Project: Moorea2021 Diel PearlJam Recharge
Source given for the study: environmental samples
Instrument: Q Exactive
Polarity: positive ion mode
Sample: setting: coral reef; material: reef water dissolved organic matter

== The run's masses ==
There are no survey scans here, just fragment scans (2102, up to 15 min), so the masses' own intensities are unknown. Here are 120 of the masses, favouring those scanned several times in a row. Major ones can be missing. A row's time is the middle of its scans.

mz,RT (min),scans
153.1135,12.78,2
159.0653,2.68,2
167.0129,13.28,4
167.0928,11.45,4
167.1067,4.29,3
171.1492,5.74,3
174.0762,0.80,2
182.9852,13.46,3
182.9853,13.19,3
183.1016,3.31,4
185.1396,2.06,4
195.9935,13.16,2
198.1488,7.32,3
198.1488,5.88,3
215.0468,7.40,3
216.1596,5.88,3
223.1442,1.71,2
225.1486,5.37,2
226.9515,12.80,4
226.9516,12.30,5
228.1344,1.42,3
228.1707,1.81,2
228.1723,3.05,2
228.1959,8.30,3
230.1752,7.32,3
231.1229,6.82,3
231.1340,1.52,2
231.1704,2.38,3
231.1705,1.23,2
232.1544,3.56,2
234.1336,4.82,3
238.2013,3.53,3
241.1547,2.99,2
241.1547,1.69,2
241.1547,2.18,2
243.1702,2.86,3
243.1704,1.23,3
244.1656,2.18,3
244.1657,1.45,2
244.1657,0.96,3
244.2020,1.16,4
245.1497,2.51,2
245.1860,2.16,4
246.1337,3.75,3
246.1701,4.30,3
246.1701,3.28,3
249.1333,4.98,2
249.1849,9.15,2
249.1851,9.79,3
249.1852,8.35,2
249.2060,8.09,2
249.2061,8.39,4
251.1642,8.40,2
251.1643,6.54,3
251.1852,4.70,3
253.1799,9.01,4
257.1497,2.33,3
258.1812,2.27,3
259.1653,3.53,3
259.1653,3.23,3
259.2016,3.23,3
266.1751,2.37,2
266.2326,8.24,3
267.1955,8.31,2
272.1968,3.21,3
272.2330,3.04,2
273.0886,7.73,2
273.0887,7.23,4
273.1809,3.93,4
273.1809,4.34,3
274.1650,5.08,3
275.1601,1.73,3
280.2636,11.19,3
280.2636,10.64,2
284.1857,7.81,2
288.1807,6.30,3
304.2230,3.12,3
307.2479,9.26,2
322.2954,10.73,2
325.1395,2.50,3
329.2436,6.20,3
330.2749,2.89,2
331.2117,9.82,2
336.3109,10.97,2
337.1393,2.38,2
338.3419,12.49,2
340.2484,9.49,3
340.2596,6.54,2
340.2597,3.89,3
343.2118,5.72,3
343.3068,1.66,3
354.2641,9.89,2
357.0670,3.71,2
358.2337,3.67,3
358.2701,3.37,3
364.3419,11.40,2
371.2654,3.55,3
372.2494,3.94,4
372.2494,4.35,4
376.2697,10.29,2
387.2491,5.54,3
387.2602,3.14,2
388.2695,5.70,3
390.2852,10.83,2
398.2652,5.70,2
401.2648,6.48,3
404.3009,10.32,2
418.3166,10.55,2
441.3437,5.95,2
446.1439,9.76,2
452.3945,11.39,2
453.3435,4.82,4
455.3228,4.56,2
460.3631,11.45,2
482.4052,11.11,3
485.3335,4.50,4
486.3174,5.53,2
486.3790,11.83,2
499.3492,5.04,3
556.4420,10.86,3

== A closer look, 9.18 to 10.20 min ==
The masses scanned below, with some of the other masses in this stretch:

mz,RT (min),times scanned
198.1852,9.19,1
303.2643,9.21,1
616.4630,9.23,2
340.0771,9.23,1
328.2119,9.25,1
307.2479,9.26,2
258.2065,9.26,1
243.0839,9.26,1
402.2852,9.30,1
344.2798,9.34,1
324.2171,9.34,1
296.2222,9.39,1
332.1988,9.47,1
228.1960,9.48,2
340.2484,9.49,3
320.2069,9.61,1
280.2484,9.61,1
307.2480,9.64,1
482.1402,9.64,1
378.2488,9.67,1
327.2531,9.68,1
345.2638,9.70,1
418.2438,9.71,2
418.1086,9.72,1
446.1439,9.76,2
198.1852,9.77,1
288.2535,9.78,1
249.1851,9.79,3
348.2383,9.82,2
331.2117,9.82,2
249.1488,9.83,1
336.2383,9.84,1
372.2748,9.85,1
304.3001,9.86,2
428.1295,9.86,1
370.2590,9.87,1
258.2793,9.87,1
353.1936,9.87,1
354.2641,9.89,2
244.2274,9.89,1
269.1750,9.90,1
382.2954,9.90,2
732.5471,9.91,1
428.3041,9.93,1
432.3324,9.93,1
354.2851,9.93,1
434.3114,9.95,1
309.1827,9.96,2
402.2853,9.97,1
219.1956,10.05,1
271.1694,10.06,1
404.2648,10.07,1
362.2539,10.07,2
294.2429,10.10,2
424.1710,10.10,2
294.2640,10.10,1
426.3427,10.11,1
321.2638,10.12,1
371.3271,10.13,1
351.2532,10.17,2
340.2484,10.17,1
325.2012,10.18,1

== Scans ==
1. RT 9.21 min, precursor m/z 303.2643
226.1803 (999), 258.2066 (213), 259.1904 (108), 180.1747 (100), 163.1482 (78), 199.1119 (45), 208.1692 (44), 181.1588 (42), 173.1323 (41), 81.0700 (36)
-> Tentative composition C16H35N2O3+. Estimated probability 0.60.
Fragment ions: m/z 258.2066 C14H28NO3+ loss of C2H7N; m/z 226.1803 C13H24NO2+; m/z 208.1692 C13H22NO+; m/z 163.1482 C12H19+

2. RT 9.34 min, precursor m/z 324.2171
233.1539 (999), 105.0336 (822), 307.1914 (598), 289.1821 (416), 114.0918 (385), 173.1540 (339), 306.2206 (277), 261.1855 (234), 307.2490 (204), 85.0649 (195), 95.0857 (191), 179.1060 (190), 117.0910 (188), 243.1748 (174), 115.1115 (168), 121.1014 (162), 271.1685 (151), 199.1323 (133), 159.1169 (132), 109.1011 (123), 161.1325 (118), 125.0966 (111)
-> Ion formula C18H30NO4+; adduct and structure open. Estimated probability 1.00.
Fragment ions: m/z 307.1914 C18H27O4+ loss of NH3; m/z 271.1685 C18H23O2+ loss of 2 H2O + NH3; m/z 261.1855 C17H25O2+ loss of CH5NO2; m/z 243.1748 C17H23O+; m/z 233.1539 C15H21O2+ loss of C3H9NO2; m/z 199.1323 C11H19O3+; m/z 179.1060 C11H15O2+; m/z 173.1540 C10H21O2+; m/z 161.1325 C12H17+; m/z 159.1169 C12H15+; m/z 125.0966 C8H13O+; m/z 121.1014 C9H13+; m/z 117.0910 C6H13O2+; m/z 115.1115 C7H15O+; m/z 109.1011 C8H13+; m/z 105.0336 C7H5O+; m/z 95.0857 C7H11+; m/z 85.0649 C5H9O+

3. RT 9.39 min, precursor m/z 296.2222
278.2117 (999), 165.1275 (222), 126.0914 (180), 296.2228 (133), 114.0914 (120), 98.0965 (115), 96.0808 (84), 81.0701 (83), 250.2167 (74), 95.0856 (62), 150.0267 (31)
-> Ion formula C17H30NO3+; adduct and structure open. Estimated probability 1.00.
Fragment ions: m/z 296.2228 C17H30NO3+ (precursor); m/z 278.2117 C17H28NO2+ loss of H2O; m/z 250.2167 C16H28NO+ loss of CH2O2; m/z 165.1275 C11H17O+; m/z 126.0914 C7H12NO+; m/z 114.0914 C6H12NO+; m/z 98.0965 C6H12N+; m/z 96.0808 C6H10N+; m/z 95.0856 C7H11+; m/z 81.0701 C6H9+

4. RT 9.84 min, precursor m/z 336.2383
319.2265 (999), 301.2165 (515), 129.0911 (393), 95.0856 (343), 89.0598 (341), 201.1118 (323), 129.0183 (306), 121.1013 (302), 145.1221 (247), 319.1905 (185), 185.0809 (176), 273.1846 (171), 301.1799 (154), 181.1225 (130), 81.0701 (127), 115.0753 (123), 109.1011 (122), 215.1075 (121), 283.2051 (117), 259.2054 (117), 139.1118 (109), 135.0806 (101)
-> Ion formula C16H34NO6+; adduct and structure open. This scan alone may not settle the call.

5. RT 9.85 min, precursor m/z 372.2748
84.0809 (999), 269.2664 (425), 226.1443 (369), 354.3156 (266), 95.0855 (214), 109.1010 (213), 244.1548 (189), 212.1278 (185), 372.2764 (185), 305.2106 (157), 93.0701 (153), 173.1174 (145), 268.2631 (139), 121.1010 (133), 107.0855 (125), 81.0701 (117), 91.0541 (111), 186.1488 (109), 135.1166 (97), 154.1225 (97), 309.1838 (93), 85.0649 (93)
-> Tentative composition C20H38NO5+. Estimated probability 0.84.
Fragment ions: m/z 372.2764 C20H38NO5+ (precursor); m/z 305.2106 C19H29O3+; m/z 268.2631 C17H34NO+; m/z 244.1548 C12H22NO4+; m/z 226.1443 C12H20NO3+; m/z 212.1278 C11H18NO3+; m/z 186.1488 C10H20NO2+; m/z 173.1174 C9H17O3+; m/z 154.1225 C9H16NO+; m/z 135.1166 C10H15+; m/z 121.1010 C9H13+; m/z 109.1010 C8H13+; m/z 107.0855 C8H11+; m/z 95.0855 C7H11+; m/z 93.0701 C7H9+; m/z 91.0541 C7H7+; m/z 85.0649 C5H9O+; m/z 84.0809 C5H10N+; m/z 81.0701 C6H9+

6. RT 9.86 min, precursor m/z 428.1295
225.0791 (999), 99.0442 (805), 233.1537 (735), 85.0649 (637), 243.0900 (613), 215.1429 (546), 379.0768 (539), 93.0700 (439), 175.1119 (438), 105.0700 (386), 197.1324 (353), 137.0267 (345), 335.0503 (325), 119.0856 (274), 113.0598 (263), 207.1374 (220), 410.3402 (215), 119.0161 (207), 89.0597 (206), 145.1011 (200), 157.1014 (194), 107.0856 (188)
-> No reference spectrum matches. No formula scored well. Low-mass fragments fit 157.1014 C12H13+, 145.1011 C11H13+, 119.0856 C9H11+, 113.0598 C6H9O2+, 107.0856 C8H11+, 105.0700 C8H9+, 99.0442 C5H7O2+, 93.0700 C7H9+, 89.0597 C4H9O2+, 85.0649 C5H9O+.

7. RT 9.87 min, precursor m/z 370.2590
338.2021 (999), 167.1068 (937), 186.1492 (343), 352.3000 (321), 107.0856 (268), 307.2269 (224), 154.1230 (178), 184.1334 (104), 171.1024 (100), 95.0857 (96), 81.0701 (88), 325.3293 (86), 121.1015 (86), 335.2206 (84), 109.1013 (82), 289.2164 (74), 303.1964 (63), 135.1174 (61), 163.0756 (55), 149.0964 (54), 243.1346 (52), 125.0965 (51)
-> Ion formula C20H36NO5+; adduct and structure open. Estimated probability 0.97.
Fragment ions: m/z 335.2206 C20H31O4+ loss of H2O + NH3; m/z 307.2269 C19H31O3+ loss of CH5NO2; m/z 303.1964 C19H27O3+; m/z 289.2164 C19H29O2+; m/z 186.1492 C10H20NO2+; m/z 184.1334 C10H18NO2+; m/z 171.1024 C9H15O3+; m/z 167.1068 C10H15O2+; m/z 163.0756 C10H11O2+; m/z 154.1230 C9H16NO+; m/z 149.0964 C10H13O+; m/z 135.1174 C10H15+; m/z 125.0965 C8H13O+; m/z 121.1015 C9H13+; m/z 109.1013 C8H13+; m/z 107.0856 C8H11+; m/z 95.0857 C7H11+; m/z 81.0701 C6H9+

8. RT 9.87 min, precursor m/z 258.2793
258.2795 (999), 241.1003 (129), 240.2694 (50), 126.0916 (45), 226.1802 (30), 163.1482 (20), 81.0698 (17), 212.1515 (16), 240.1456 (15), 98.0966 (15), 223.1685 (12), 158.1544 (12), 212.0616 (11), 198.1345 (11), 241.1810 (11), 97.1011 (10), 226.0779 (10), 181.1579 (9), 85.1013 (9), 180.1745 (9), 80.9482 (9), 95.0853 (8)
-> Tentative composition C16H36NO+.

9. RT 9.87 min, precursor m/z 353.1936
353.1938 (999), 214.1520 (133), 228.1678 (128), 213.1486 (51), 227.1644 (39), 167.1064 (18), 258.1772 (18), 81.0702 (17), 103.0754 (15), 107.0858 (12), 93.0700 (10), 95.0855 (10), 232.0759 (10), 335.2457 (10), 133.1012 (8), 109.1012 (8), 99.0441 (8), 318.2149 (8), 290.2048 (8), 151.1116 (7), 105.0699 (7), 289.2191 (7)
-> Ion formula C17H30NaO6+; adduct and structure open. This ion alone may not settle the call.

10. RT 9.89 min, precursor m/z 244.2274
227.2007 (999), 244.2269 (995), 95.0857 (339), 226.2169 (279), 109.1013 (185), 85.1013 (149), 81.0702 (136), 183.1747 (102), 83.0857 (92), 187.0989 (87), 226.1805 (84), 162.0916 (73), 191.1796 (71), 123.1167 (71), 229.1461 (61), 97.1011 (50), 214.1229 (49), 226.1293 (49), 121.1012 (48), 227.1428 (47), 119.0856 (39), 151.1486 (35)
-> [M+H]+ of C14H29NO2; probably N-lauroylethanolamine, CCCCCCCCCCCC(=O)NCCO or a near isomer. Estimated probability 0.71. Class: Organonitrogen compounds.
Fragment ions: m/z 244.2269 C14H30NO2+ (precursor); m/z 227.2007 C14H27O2+ loss of NH3; m/z 226.2169 C14H28NO+ loss of H2O; m/z 191.1796 C14H23+ loss of 2 H2O + NH3; m/z 183.1747 C12H23O+ loss of C2H7NO; m/z 123.1167 C9H15+; m/z 121.1012 C9H13+; m/z 109.1013 C8H13+; m/z 97.1011 C7H13+; m/z 95.0857 C7H11+; m/z 85.1013 C6H13+; m/z 83.0857 C6H11+; m/z 81.0702 C6H9+

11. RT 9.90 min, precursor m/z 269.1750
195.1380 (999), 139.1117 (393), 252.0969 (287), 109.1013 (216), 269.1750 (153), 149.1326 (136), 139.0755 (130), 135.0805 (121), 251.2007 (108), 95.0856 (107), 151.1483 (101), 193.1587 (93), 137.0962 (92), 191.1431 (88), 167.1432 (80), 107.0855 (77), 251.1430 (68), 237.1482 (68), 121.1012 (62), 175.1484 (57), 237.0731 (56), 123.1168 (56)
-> C15H25O4+; most likely C15H24O4 as [M+H]+. No structure assigned. Estimated probability 0.88.
Fragment ions: m/z 269.1750 C15H25O4+ (precursor); m/z 237.1482 C14H21O3+ loss of CH4O; m/z 195.1380 C12H19O2+ loss of C3H6O2; m/z 193.1587 C13H21O+ loss of C2H4O3; m/z 191.1431 C13H19O+ loss of C2H6O3; m/z 175.1484 C13H19+ loss of C2H6O4; m/z 167.1432 C11H19O+; m/z 151.1483 C11H19+; m/z 149.1326 C11H17+; m/z 139.1117 C9H15O+; m/z 139.0755 C8H11O2+; m/z 137.0962 C9H13O+; m/z 135.0805 C9H11O+; m/z 123.1168 C9H15+; m/z 121.1012 C9H13+; m/z 109.1013 C8H13+; m/z 107.0855 C8H11+; m/z 95.0856 C7H11+

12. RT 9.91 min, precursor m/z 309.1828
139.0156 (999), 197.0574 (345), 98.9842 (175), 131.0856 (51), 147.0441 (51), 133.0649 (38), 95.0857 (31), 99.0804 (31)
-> Tentative composition C14H30O5P+. Estimated probability 0.59.
Fragment ions: m/z 197.0574 C6H14O5P+; m/z 139.0156 C3H8O4P+; m/z 131.0856 C10H11+; m/z 98.9842 H4O4P+

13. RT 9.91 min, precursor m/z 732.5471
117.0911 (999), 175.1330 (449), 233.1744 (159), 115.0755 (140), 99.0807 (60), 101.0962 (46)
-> [M+NH4]+ of C36H74O13, probably PPG (12), CC(O)COC(C)COC(C)COC(C)COC(C)COC(C)COC(C)COC(C)COC(C)COC(C)COC(C)COC(C)CO. Estimated probability 0.89. Class: Organooxygen compounds.
Possible structures for C36H74O13 [M+NH4]+ (probability): PPG (12), CC(O)COC(C)COC(C)COC(C)COC(C)COC(C)COC(C)COC(C)COC(C)COC(C)COC(C)COC(C)CO: 0.89; none of these: 0.11
Fragment ions: m/z 233.1744 C12H25O4+; m/z 175.1330 C9H19O3+; m/z 117.0911 C6H13O2+; m/z 115.0755 C6H11O2+; m/z 101.0962 C6H13O+; m/z 99.0807 C6H11O+

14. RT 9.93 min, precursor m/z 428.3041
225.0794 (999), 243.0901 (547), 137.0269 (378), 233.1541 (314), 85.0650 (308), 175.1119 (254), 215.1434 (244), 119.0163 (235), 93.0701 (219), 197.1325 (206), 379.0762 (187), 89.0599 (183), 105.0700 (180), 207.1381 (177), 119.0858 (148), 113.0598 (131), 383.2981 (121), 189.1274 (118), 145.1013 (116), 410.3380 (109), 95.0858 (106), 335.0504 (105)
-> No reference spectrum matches. No formula scored well. Low-mass fragments fit 145.1013 C11H13+, 119.0858 C9H11+, 113.0598 C6H9O2+, 105.0700 C8H9+, 95.0858 C7H11+, 93.0701 C7H9+, 89.0599 C4H9O2+, 85.0650 C5H9O+.

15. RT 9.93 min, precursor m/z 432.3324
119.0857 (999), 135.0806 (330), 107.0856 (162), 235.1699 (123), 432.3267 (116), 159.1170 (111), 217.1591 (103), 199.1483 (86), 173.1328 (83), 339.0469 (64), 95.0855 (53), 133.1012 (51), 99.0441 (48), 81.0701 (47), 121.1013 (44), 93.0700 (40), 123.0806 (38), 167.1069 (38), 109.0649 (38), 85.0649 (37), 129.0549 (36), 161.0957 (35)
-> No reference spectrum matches. Candidate ion formulas, none certain: C23H46NO6+ 0.83. Under C23H46NO6+: fragment formulas: 235.1699 C15H23O2+, 217.1591 C15H21O+, 199.1483 C15H19+, 173.1328 C13H17+, 159.1170 C12H15+, 135.0806 C9H11O+, 133.1012 C10H13+, 121.1013 C9H13+, 119.0857 C9H11+, 107.0856 C8H11+, 99.0441 C5H7O2+, 95.0855 C7H11+, 81.0701 C6H9+.

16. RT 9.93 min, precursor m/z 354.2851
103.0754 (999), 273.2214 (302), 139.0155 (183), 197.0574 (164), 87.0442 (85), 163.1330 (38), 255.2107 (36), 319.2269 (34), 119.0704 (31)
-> C17H40NO6+; most likely C17H36O6 as [M+NH4]+. No structure assigned. Estimated probability 0.89.
Possible structures for C17H36O6 [M+NH4]+ (probability): CCCCOCCOCCOCOCCOCCOCCCC: 0.48; CC(C)COCCOCCOCOCCOCCOCC(C)C: 0.12; none of these: 0.40
Fragment ions: m/z 103.0754 C5H11O2+; m/z 87.0442 C4H7O2+

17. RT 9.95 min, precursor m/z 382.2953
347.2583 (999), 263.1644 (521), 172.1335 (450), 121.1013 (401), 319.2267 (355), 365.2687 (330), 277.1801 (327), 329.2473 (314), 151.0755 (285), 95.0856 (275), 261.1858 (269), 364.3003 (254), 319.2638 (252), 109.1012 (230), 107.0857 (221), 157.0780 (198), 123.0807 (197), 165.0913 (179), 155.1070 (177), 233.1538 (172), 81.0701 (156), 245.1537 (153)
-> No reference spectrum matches. Candidate ion formulas, none certain: C22H40NO4+ 0.84. Under C22H40NO4+: peaks explained: 365.2687 C22H37O4+, 347.2583 C22H35O3+, 329.2473 C22H33O2+, 319.2638 C21H35O2+, 319.2267 C20H31O3+, 172.1335 C9H18NO2+, 165.0913 C10H13O2+, 155.1070 C9H15O2+, 151.0755 C9H11O2+, 123.0807 C8H11O+, 121.1013 C9H13+, 109.1012 C8H13+, 107.0857 C8H11+, 95.0856 C7H11+, 81.0701 C6H9+. Precursor loses NH3 to 365.2687, H2O + NH3 to 347.2583.

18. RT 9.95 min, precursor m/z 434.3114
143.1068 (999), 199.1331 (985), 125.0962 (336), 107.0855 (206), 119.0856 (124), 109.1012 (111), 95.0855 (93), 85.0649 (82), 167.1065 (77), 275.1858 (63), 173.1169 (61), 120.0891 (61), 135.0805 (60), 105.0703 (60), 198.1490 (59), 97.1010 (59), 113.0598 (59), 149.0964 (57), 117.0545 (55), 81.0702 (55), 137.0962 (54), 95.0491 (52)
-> C22H44NO7+; most likely C22H40O7 as [M+NH4]+. No structure assigned. Estimated probability 0.89.
Fragment ions: m/z 275.1858 C14H27O5+; m/z 199.1331 C11H19O3+; m/z 198.1490 C11H20NO2+; m/z 173.1169 C9H17O3+; m/z 167.1065 C10H15O2+; m/z 149.0964 C10H13O+; m/z 143.1068 C8H15O2+; m/z 137.0962 C9H13O+; m/z 135.0805 C9H11O+; m/z 125.0962 C8H13O+; m/z 119.0856 C9H11+; m/z 117.0545 C5H9O3+; m/z 113.0598 C6H9O2+; m/z 109.1012 C8H13+; m/z 107.0855 C8H11+; m/z 105.0703 C8H9+; m/z 97.1010 C7H13+; m/z 95.0855 C7H11+; m/z 95.0491 C6H7O+; m/z 85.0649 C5H9O+; m/z 81.0702 C6H9+

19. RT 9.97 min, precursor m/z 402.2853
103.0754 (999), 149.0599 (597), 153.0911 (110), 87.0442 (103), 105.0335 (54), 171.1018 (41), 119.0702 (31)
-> Tentative composition C21H40NO6+. Estimated probability 0.56.
Fragment ions: m/z 171.1018 C9H15O3+; m/z 153.0911 C9H13O2+; m/z 149.0599 C9H9O2+; m/z 105.0335 C7H5O+; m/z 103.0754 C5H11O2+; m/z 87.0442 C4H7O2+

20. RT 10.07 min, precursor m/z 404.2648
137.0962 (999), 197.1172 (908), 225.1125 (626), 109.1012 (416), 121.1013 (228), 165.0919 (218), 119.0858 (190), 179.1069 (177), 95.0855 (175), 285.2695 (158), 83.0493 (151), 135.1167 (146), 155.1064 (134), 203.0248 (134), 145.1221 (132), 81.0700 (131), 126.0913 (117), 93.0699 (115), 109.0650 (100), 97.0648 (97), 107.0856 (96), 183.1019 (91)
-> C20H38NO7+; most likely C20H34O7 as [M+NH4]+. No structure assigned. Estimated probability 0.92.
Fragment ions: m/z 197.1172 C11H17O3+; m/z 183.1019 C10H15O3+; m/z 179.1069 C11H15O2+; m/z 165.0919 C10H13O2+; m/z 155.1064 C9H15O2+; m/z 145.1221 C8H17O2+; m/z 137.0962 C9H13O+; m/z 135.1167 C10H15+; m/z 121.1013 C9H13+; m/z 119.0858 C9H11+; m/z 109.1012 C8H13+; m/z 109.0650 C7H9O+; m/z 107.0856 C8H11+; m/z 97.0648 C6H9O+; m/z 95.0855 C7H11+; m/z 93.0699 C7H9+; m/z 83.0493 C5H7O+; m/z 81.0700 C6H9+

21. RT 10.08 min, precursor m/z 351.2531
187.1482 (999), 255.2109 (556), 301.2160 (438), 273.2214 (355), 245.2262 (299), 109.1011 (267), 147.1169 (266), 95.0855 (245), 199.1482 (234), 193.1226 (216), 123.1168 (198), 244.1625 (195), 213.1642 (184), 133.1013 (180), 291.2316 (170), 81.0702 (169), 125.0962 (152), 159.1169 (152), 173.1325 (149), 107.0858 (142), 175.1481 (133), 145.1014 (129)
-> C21H35O4+; most likely C21H34O4 as [M+H]+. No structure assigned. Estimated probability 0.85. Class: Prenol lipids.
Fragment ions: m/z 301.2160 C20H29O2+; m/z 291.2316 C19H31O2+ loss of C2H4O2; m/z 273.2214 C19H29O+ loss of C2H6O3; m/z 255.2109 C19H27+; m/z 245.2262 C18H29+; m/z 193.1226 C12H17O2+; m/z 187.1482 C14H19+; m/z 175.1481 C13H19+; m/z 173.1325 C13H17+; m/z 159.1169 C12H15+; m/z 147.1169 C11H15+; m/z 145.1014 C11H13+; m/z 133.1013 C10H13+; m/z 125.0962 C8H13O+; m/z 123.1168 C9H15+; m/z 109.1011 C8H13+; m/z 107.0858 C8H11+; m/z 95.0855 C7H11+; m/z 81.0702 C6H9+

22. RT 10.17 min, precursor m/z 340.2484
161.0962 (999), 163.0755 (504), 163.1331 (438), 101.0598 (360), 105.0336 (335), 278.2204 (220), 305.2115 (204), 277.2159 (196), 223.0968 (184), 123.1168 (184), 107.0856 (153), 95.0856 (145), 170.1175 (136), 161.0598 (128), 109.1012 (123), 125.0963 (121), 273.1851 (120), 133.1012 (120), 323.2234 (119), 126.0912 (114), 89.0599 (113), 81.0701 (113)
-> C19H34NO4+; most likely C19H30O4 as [M+NH4]+. No structure assigned. This scan alone may not settle the call. Estimated probability 0.83.
Fragment ions: m/z 305.2115 C19H29O3+ loss of H2O + NH3; m/z 277.2159 C18H29O2+ loss of CH5NO2; m/z 273.1851 C18H25O2+; m/z 170.1175 C9H16NO2+; m/z 163.1331 C8H19O3+; m/z 163.0755 C10H11O2+; m/z 161.0962 C11H13O+; m/z 161.0598 C10H9O2+; m/z 133.1012 C10H13+; m/z 125.0963 C8H13O+; m/z 123.1168 C9H15+; m/z 109.1012 C8H13+; m/z 107.0856 C8H11+; m/z 105.0336 C7H5O+; m/z 101.0598 C5H9O2+; m/z 95.0856 C7H11+; m/z 81.0701 C6H9+

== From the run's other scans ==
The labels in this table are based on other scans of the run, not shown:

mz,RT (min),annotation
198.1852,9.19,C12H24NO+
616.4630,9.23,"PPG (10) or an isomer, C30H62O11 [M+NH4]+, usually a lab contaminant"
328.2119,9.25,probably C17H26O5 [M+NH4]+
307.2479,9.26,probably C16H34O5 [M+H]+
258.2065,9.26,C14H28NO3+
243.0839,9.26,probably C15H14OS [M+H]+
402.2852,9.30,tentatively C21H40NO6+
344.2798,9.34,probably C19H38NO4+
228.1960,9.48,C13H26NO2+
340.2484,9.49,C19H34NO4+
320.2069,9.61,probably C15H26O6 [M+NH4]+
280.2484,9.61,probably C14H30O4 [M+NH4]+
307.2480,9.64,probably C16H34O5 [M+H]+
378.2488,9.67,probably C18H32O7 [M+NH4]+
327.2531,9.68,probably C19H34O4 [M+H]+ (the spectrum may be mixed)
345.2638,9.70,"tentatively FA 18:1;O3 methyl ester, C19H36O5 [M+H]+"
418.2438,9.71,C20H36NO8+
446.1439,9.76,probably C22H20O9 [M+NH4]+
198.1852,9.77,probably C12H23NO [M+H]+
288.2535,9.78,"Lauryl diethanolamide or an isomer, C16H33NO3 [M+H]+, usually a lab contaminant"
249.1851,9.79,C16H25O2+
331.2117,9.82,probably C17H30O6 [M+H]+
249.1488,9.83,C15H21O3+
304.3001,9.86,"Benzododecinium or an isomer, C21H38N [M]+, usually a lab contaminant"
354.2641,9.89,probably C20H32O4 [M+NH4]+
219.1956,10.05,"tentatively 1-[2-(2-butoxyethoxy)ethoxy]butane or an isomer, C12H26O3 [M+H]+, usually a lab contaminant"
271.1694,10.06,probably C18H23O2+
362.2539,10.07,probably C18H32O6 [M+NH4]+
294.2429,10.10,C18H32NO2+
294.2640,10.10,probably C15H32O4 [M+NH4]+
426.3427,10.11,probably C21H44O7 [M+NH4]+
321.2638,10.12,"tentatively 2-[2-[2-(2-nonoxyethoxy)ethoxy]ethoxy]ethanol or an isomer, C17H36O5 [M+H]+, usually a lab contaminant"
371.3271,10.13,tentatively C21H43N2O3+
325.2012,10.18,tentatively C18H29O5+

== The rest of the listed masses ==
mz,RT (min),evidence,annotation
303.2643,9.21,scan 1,tentatively C16H35N2O3+
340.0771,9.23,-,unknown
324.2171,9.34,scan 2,C18H30NO4+
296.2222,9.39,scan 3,C17H30NO3+
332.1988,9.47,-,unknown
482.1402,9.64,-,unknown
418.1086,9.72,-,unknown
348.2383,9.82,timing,probably [M+NH4]+ of the molecule that gives 331.2117 (C17H30O6)
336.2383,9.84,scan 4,probably C16H34NO6+
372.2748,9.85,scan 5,tentatively C20H38NO5+
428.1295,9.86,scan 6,unknown
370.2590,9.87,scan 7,C20H36NO5+
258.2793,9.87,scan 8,tentatively C16H36NO+
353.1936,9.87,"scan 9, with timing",probably [M+Na]+ of the molecule that gives 331.2117 (C17H30O6)
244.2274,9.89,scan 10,"likely N-lauroylethanolamine or an isomer, C14H29NO2 [M+H]+"
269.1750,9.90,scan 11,probably C15H24O4 [M+H]+
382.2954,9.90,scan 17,unknown
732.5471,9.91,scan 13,"likely PPG (12), C36H74O13 [M+NH4]+, usually a lab contaminant"
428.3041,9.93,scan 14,unknown
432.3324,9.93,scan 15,unknown
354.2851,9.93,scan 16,probably C17H36O6 [M+NH4]+
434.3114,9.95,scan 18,probably C22H40O7 [M+NH4]+
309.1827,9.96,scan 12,tentatively C14H30O5P+
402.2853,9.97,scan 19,tentatively C21H40NO6+
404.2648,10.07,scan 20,probably C20H34O7 [M+NH4]+
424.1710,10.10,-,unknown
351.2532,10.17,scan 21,probably C21H34O4 [M+H]+
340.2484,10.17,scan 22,probably C19H30O4 [M+NH4]+

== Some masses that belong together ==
- At 9.82 min, 3 masses probably come from one molecule, C17H30O6: 331.2117 [M+H]+, 353.1936 [M+Na]+ and 348.2383 [M+NH4]+.